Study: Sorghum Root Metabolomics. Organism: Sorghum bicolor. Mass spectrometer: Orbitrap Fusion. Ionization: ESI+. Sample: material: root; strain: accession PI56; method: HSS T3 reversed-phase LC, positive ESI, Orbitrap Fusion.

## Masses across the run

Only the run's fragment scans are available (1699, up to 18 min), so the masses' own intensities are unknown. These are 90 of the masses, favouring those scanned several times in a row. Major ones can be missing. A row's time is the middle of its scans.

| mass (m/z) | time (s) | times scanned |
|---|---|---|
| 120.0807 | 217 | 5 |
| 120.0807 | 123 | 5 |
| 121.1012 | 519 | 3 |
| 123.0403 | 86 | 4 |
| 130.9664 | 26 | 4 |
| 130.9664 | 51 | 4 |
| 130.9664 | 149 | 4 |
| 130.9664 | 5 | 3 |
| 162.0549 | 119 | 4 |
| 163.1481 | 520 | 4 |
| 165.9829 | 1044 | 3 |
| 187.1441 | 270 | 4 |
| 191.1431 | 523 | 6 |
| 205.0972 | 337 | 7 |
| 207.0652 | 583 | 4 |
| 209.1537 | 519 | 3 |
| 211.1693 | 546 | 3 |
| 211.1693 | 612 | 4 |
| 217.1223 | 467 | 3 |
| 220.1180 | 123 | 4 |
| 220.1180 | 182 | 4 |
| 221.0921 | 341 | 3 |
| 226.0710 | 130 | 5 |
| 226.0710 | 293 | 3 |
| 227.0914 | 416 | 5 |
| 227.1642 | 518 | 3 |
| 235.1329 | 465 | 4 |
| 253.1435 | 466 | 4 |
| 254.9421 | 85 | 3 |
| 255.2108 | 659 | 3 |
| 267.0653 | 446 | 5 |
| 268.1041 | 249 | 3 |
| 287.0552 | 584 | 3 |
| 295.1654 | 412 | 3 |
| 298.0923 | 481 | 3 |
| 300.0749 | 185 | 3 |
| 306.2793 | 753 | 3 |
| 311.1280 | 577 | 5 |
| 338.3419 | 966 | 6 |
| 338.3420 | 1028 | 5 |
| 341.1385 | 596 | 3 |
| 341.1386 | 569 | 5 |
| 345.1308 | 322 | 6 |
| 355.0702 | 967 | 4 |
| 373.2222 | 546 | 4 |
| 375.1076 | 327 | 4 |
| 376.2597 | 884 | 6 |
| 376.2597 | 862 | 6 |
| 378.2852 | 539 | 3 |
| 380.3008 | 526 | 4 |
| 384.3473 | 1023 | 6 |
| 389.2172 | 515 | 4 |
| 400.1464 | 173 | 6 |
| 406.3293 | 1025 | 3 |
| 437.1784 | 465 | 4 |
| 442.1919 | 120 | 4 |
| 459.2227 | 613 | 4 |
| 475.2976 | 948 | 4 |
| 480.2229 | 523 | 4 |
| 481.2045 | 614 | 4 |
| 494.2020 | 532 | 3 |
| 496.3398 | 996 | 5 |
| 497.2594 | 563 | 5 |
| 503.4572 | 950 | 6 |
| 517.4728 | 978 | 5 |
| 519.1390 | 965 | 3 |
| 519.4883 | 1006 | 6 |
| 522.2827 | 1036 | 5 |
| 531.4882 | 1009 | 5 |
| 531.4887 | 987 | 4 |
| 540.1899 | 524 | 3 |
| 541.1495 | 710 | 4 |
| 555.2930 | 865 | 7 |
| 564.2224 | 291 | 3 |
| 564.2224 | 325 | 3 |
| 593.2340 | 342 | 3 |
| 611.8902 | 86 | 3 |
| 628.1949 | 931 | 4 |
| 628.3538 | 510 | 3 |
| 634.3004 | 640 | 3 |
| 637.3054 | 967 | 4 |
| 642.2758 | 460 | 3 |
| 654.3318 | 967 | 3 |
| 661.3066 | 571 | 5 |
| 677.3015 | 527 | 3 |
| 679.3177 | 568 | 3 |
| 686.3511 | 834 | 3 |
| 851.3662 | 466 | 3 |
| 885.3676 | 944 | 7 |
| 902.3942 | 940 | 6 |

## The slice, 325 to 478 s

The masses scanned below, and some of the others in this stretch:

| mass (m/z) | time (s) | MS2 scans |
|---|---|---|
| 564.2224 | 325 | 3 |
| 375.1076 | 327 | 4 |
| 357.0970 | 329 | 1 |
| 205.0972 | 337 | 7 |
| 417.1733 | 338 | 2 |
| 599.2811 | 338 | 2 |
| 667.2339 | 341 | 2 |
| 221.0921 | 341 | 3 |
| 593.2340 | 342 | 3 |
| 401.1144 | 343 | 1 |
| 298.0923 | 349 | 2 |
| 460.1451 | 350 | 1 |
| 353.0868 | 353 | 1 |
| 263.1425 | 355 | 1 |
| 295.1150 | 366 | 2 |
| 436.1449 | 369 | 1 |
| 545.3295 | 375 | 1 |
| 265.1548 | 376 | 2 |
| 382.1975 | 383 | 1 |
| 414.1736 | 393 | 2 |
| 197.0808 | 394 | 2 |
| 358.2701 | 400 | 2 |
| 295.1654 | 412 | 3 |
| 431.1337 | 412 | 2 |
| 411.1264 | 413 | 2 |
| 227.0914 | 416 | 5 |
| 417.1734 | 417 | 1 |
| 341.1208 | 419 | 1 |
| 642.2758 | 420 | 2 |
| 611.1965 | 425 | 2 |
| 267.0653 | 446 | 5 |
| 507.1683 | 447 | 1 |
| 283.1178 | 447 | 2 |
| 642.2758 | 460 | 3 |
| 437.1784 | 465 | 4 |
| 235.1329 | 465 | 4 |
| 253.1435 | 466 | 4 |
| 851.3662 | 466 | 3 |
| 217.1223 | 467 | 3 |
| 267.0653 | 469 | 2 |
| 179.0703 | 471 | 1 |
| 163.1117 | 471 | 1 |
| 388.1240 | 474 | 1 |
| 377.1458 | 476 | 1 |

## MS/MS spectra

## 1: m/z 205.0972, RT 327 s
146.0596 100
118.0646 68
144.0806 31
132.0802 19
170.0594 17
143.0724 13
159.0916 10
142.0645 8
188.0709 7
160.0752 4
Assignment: Ion C11H13N2O2+, likely [M+H]+ of C11H12N2O2; structure open. (p = 0.95). Likely class: Indoles and derivatives.
Assigned peaks:
  188.0709 C11H10NO2+ (loss of NH3)
  170.0594 C11H8NO+ (loss of H2O + NH3)
  160.0752 C10H10NO+ (loss of CH3NO)
  159.0916 C10H11N2+ (loss of CH2O2)
  146.0596 C9H8NO+ (loss of C2H5NO)
  144.0806 C10H10N+ (loss of CH3NO2)
  143.0724 C10H9N+•
  142.0645 C10H8N+ (loss of CH5NO2)
  132.0802 C9H10N+ (loss of C2H3NO2)
  118.0646 C8H8N+ (loss of C3H5NO2)

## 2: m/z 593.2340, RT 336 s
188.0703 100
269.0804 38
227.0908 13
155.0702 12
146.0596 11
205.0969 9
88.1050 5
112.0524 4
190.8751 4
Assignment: Tentative formulas, best first: C28H37N2O12+, score 0.52. Assuming C28H37N2O12+: fragments: 269.0804 C16H13O4+, 227.0908 C11H15O5+, 205.0969 C11H13N2O2+, 188.0703 C11H10NO2+, 155.0702 C8H11O3+, 146.0596 C9H8NO+. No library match.

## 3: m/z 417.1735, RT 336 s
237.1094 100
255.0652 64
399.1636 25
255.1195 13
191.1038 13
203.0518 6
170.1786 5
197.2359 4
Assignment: Mass differences fit C6H10O5 to 255.1195, C6H12O6 to 237.1094. No formula scored well. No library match.

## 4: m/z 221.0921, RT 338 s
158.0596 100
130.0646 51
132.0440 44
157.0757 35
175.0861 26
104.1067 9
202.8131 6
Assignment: [M+H]+ of C11H12N2O3; best candidate, uncertain: Oxindolylalanine, NC(CC1C(=O)Nc2ccccc21)C(=O)O. (p = 0.56).
Ranked candidates for C11H12N2O3 [M+H]+:
  Oxindolylalanine, NC(CC1C(=O)Nc2ccccc21)C(=O)O 56%
  O=C(O)C1CC2c3ccccc3NOC2N1 6%
  O=C(O)C1CC2(O)c3ccccc3NC2N1 5%
  other 33%
Assigned peaks:
  175.0861 C10H11N2O+ (loss of CH2O2)
  158.0596 C10H8NO+ (loss of CH5NO2)
  157.0757 C10H9N2+ (loss of CH2O2 + H2O)
  132.0440 C8H6NO+ (loss of C3H7NO2)
  130.0646 C9H8N+ (loss of C2H5NO3)

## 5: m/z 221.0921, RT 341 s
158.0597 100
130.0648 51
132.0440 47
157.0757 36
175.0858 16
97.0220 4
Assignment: [M+H]+ of C11H12N2O3; best candidate, uncertain: Oxindolylalanine, NC(CC1C(=O)Nc2ccccc21)C(=O)O. (p = 0.56).
Ranked candidates for C11H12N2O3 [M+H]+:
  Oxindolylalanine, NC(CC1C(=O)Nc2ccccc21)C(=O)O 56%
  O=C(O)C1CC2c3ccccc3NOC2N1 6%
  O=C(O)C1CC2(O)c3ccccc3NC2N1 5%
  other 33%
Assigned peaks:
  175.0858 C10H11N2O+ (loss of CH2O2)
  158.0597 C10H8NO+ (loss of CH5NO2)
  157.0757 C10H9N2+ (loss of CH2O2 + H2O)
  132.0440 C8H6NO+ (loss of C3H7NO2)
  130.0648 C9H8N+ (loss of C2H5NO3)

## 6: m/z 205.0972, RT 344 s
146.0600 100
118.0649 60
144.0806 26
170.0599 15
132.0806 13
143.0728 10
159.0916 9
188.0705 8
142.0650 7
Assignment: Ion C11H13N2O2+, likely [M+H]+ of C11H12N2O2; structure open. (p = 0.96). Likely class: Indoles and derivatives.
Assigned peaks:
  188.0705 C11H10NO2+ (loss of NH3)
  170.0599 C11H8NO+ (loss of H2O + NH3)
  159.0916 C10H11N2+ (loss of CH2O2)
  146.0600 C9H8NO+ (loss of C2H5NO)
  144.0806 C10H10N+ (loss of CH3NO2)
  143.0728 C10H9N+•
  142.0650 C10H8N+ (loss of CH5NO2)
  132.0806 C9H10N+ (loss of C2H3NO2)
  118.0649 C8H8N+ (loss of C3H5NO2)

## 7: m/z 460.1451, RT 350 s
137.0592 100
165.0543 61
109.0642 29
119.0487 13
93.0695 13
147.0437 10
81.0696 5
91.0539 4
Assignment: Ion C19H26NO12+; neutral C19H22O12, RDBE 9; structure open.
Assigned peaks:
  165.0543 C9H9O3+
  147.0437 C9H7O2+
  137.0592 C8H9O2+
  119.0487 C8H7O+
  109.0642 C7H9O+
  93.0695 C7H9+
  91.0539 C7H7+
  81.0696 C6H9+

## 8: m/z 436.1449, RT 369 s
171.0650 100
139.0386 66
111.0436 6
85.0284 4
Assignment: Ion formula C17H26NO12+; adduct and structure open. (p = 0.99).
Assigned peaks:
  171.0650 C8H11O4+
  139.0386 C7H7O3+
  111.0436 C6H7O2+
  85.0284 C4H5O2+

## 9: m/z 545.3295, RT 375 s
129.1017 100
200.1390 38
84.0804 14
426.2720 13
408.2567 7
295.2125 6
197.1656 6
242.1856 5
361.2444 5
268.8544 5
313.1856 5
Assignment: Ion C24H45N6O8+, likely [M+H]+ of C24H44N6O8; structure open. (p = 0.94). Likely class: Carboxylic acids and derivatives.
Assigned peaks:
  295.2125 C15H27N4O2+
  242.1856 C12H24N3O2+
  200.1390 C9H18N3O2+
  129.1017 C6H13N2O+
  84.0804 C5H10N+

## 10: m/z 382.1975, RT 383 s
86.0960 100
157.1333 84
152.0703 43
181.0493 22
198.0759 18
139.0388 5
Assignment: Ion C18H28N3O6+, likely [M+H]+ of C18H27N3O6; structure open. (p = 1.00).
Assigned peaks:
  198.0759 C9H12NO4+
  181.0493 C9H9O4+
  157.1333 C8H17N2O+
  152.0703 C8H10NO2+
  139.0388 C7H7O3+
  86.0960 C5H12N+

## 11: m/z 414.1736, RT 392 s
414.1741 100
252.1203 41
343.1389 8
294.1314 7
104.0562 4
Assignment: Ion C17H29NNaO9+, likely [M+Na]+ of C17H29NO9; structure open. (p = 0.78).
Assigned peaks:
  414.1741 precursor
  252.1203 C11H19NNaO4+

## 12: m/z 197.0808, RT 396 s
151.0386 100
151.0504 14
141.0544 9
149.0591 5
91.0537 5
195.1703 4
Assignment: [M+H]+ of C10H12O4; best candidate, uncertain: beta-Hydroxypropiovanillone, COc1cc(C(=O)CCO)ccc1O. (p = 0.56). Likely class: Organooxygen compounds.
Ranked candidates for C10H12O4 [M+H]+:
  beta-Hydroxypropiovanillone, COc1cc(C(=O)CCO)ccc1O 56%
  Ethyl vanillate, CCOC(=O)c1ccc(O)c(OC)c1 4%
  other 40%
Assigned peaks:
  151.0386 C8H7O3+ (loss of C2H6O)
  149.0591 C9H9O2+ (loss of CH4O2)
  141.0544 C7H9O3+ (loss of C3H4O)
  91.0537 C7H7+

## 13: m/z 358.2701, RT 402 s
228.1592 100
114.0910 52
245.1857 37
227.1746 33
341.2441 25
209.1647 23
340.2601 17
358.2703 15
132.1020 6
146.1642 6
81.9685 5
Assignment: [M+H]+ of C18H35N3O4, probably 6-[6-(6-aminohexanoylamino)hexanoylamino]hexanoic acid, NCCCCCC(=O)NCCCCCC(=O)NCCCCCC(=O)O. (p = 0.70).
Ranked candidates for C18H35N3O4 [M+H]+:
  6-[6-(6-aminohexanoylamino)hexanoylamino]hexanoic acid, NCCCCCC(=O)NCCCCCC(=O)NCCCCCC(=O)O 70%
  other 30%
Assigned peaks:
  358.2703 precursor
  245.1857 C12H25N2O3+ (piece *NCCCCCC(=O)NCCCCCC(=O)O)
  228.1592 C12H22NO3+ (piece *CCCCCC(=O)NCCCCCC(=O)O)
  227.1746 C12H23N2O2+ (piece *C(=O)CCCCCNC(=O)CCCCCN)
  209.1647 C12H21N2O+
  146.1642 C7H20N3+
  132.1020 C6H14NO2+ (piece *NCCCCCC(=O)O)
  114.0910 C6H12NO+ (piece *C(=O)CCCCCN)

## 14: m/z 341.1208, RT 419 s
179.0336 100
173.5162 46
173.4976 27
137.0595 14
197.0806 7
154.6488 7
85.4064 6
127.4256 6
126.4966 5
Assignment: [M+Na]+ of C14H22O8, probably Acetyltriethyl citrate, CCOC(=O)CC(CC(=O)OCC)(OC(C)=O)C(=O)OCC. (p = 0.80).
Ranked candidates for C14H22O8 [M+Na]+:
  Acetyltriethyl citrate, CCOC(=O)CC(CC(=O)OCC)(OC(C)=O)C(=O)OCC 80%
  other 20%
Assigned peaks:
  197.0806 C10H13O4+
  179.0336 C9H7O4+
  137.0595 C8H9O2+

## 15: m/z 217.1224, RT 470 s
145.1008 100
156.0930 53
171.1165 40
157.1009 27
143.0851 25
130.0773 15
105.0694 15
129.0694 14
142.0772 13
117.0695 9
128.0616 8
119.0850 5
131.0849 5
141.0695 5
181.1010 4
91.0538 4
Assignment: Ion formula C14H17O2+; adduct and structure open. (p = 1.00).
Assigned peaks:
  181.1010 C14H13+ (loss of 2 H2O)
  171.1165 C13H15+ (loss of CH2O2)
  157.1009 C12H13+ (loss of C2H4O2)
  156.0930 C12H12+•
  145.1008 C11H13+ (loss of C3H4O2)
  143.0851 C11H11+ (loss of C3H6O2)
  142.0772 C11H10+•
  141.0695 C11H9+ (loss of C3H8O2)
  131.0849 C10H11+ (loss of C4H6O2)
  130.0773 C10H10+•
  129.0694 C10H9+ (loss of C4H8O2)
  119.0850 C9H11+ (loss of C5H6O2)
  117.0695 C9H9+
  105.0694 C8H9+
  91.0538 C7H7+

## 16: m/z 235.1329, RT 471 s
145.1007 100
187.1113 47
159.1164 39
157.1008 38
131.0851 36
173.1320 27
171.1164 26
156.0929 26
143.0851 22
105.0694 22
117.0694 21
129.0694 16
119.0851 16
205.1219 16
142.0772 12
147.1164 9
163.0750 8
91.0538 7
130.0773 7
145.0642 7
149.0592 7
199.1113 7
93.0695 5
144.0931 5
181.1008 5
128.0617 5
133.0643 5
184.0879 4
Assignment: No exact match. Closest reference: a known compound, C=C1C(=O)OC2C1CCC(C)C(CCC(=O)O)C2(C)O ([M+H-H2O]+ 265.1434), shifted by -30.0106 (-CH2O). Ion formula C14H19O3+. The formula is firmer than the structure.
Assigned peaks:
  199.1113 C14H15O+ (loss of 2 H2O)
  187.1113 C13H15O+ (loss of CH4O2)
  181.1008 C14H13+ (loss of 3 H2O)
  173.1320 C13H17+ (loss of CH2O3)
  171.1164 C13H15+ (loss of CH2O2 + H2O)
  159.1164 C12H15+ (loss of C2H4O3)
  157.1008 C12H13+ (loss of C2H6O3)
  156.0929 C12H12+•
  147.1164 C11H15+ (loss of C3H4O3)
  145.1007 C11H13+ (loss of C3H6O3)
  145.0642 C10H9O+ (loss of C4H10O2)
  143.0851 C11H11+ (loss of C3H8O3)
  142.0772 C11H10+•
  133.0643 C9H9O+
  131.0851 C10H11+
  129.0694 C10H9+
  119.0851 C9H11+
  117.0694 C9H9+
  105.0694 C8H9+
  93.0695 C7H9+
  91.0538 C7H7+

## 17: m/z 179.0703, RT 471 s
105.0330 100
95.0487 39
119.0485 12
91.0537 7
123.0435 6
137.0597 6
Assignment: Ion formula C10H11O3+; adduct and structure open. (p = 1.00).
Assigned peaks:
  137.0597 C8H9O2+ (loss of C2H2O)
  123.0435 C7H7O2+ (loss of C3H4O)
  119.0485 C8H7O+ (loss of C2H4O2)
  105.0330 C7H5O+ (loss of C3H6O2)
  95.0487 C6H7O+ (loss of C4H4O2)
  91.0537 C7H7+ (loss of C3H4O3)

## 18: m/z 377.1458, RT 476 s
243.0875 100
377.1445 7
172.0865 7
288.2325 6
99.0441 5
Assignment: Riboflavin, Cc1cc2nc3c(=O)[nH]c(=O)nc-3n(CC(O)C(O)C(O)CO)c2cc1C or a close isomer (C17H20N4O6, [M+H]+). (p = 0.92). Likely class: Pteridines and derivatives.
Ranked candidates for C17H20N4O6 [M+H]+:
  Riboflavin, Cc1cc2nc3c(=O)[nH]c(=O)nc-3n(CC(O)C(O)C(O)CO)c2cc1C 48%
  Cc1ccc2c(nc3c(=O)[nH]c(=O)nc-3n2CC(O)C(O)C(O)CO)c1C 17%
  Cc1ccc2nc3c(=O)[nH]c(=O)nc-3n(CC(O)C(O)C(O)CO)c2c1C 6%
  other 29%
Assigned peaks:
  377.1445 precursor
  243.0875 C12H11N4O2+
  172.0865 C10H10N3+
  99.0441 C5H7O2+

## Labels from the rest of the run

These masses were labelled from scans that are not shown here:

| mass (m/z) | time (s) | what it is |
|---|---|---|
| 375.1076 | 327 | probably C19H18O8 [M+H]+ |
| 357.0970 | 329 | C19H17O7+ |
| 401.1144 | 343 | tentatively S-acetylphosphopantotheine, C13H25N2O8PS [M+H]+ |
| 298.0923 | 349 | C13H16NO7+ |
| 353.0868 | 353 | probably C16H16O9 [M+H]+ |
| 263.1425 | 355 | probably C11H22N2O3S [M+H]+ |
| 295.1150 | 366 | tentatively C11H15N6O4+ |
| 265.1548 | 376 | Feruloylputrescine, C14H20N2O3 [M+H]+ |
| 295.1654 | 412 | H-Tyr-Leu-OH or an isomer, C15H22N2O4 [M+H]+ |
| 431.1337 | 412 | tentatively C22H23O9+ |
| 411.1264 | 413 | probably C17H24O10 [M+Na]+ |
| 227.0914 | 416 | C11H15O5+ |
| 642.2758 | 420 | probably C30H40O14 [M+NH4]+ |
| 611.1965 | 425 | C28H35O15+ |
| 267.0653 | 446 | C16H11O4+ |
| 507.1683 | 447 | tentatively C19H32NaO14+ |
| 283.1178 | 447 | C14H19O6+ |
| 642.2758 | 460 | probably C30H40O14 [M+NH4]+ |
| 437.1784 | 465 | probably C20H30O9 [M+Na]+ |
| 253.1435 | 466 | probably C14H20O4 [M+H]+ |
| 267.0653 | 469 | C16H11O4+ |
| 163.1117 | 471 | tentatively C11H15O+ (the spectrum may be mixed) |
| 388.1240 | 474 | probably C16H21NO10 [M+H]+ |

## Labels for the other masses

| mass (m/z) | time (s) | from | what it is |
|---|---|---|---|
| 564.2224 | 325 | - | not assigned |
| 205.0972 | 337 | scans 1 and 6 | probably C11H12N2O2 [M+H]+ |
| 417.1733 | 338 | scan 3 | not assigned |
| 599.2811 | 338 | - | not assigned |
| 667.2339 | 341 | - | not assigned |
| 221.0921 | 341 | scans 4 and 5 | tentatively Oxindolylalanine, C11H12N2O3 [M+H]+ |
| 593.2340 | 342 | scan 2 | not assigned |
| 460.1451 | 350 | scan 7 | C19H26NO12+ |
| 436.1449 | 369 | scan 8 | C17H26NO12+ |
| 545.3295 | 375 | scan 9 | probably C24H44N6O8 [M+H]+ |
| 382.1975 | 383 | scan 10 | probably C18H27N3O6 [M+H]+ |
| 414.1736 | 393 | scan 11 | probably C17H29NO9 [M+Na]+ |
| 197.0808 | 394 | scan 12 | tentatively beta-Hydroxypropiovanillone, C10H12O4 [M+H]+ |
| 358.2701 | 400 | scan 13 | likely 6-[6-(6-aminohexanoylamino)hexanoylamino]hexanoic acid, C18H35N3O4 [M+H]+, usually a lab contaminant |
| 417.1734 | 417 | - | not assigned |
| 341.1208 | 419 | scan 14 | likely Acetyltriethyl citrate, C14H22O8 [M+Na]+, usually a lab contaminant |
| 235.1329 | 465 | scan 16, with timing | probably [M+H-H2O]+ of the molecule that gives 253.1435 (C14H20O4) |
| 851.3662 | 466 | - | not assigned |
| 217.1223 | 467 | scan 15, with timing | probably [M+H-2H2O]+ of the molecule that gives 253.1435 (C14H20O4) |
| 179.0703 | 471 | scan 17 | C10H11O3+ |
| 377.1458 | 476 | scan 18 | Riboflavin or an isomer, C17H20N4O6 [M+H]+ |

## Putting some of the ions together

- At 466 s, 3 masses probably come from one molecule, C14H20O4: 253.1435 [M+H]+, 235.1329 [M+H-H2O]+ and 217.1223 [M+H-2H2O]+.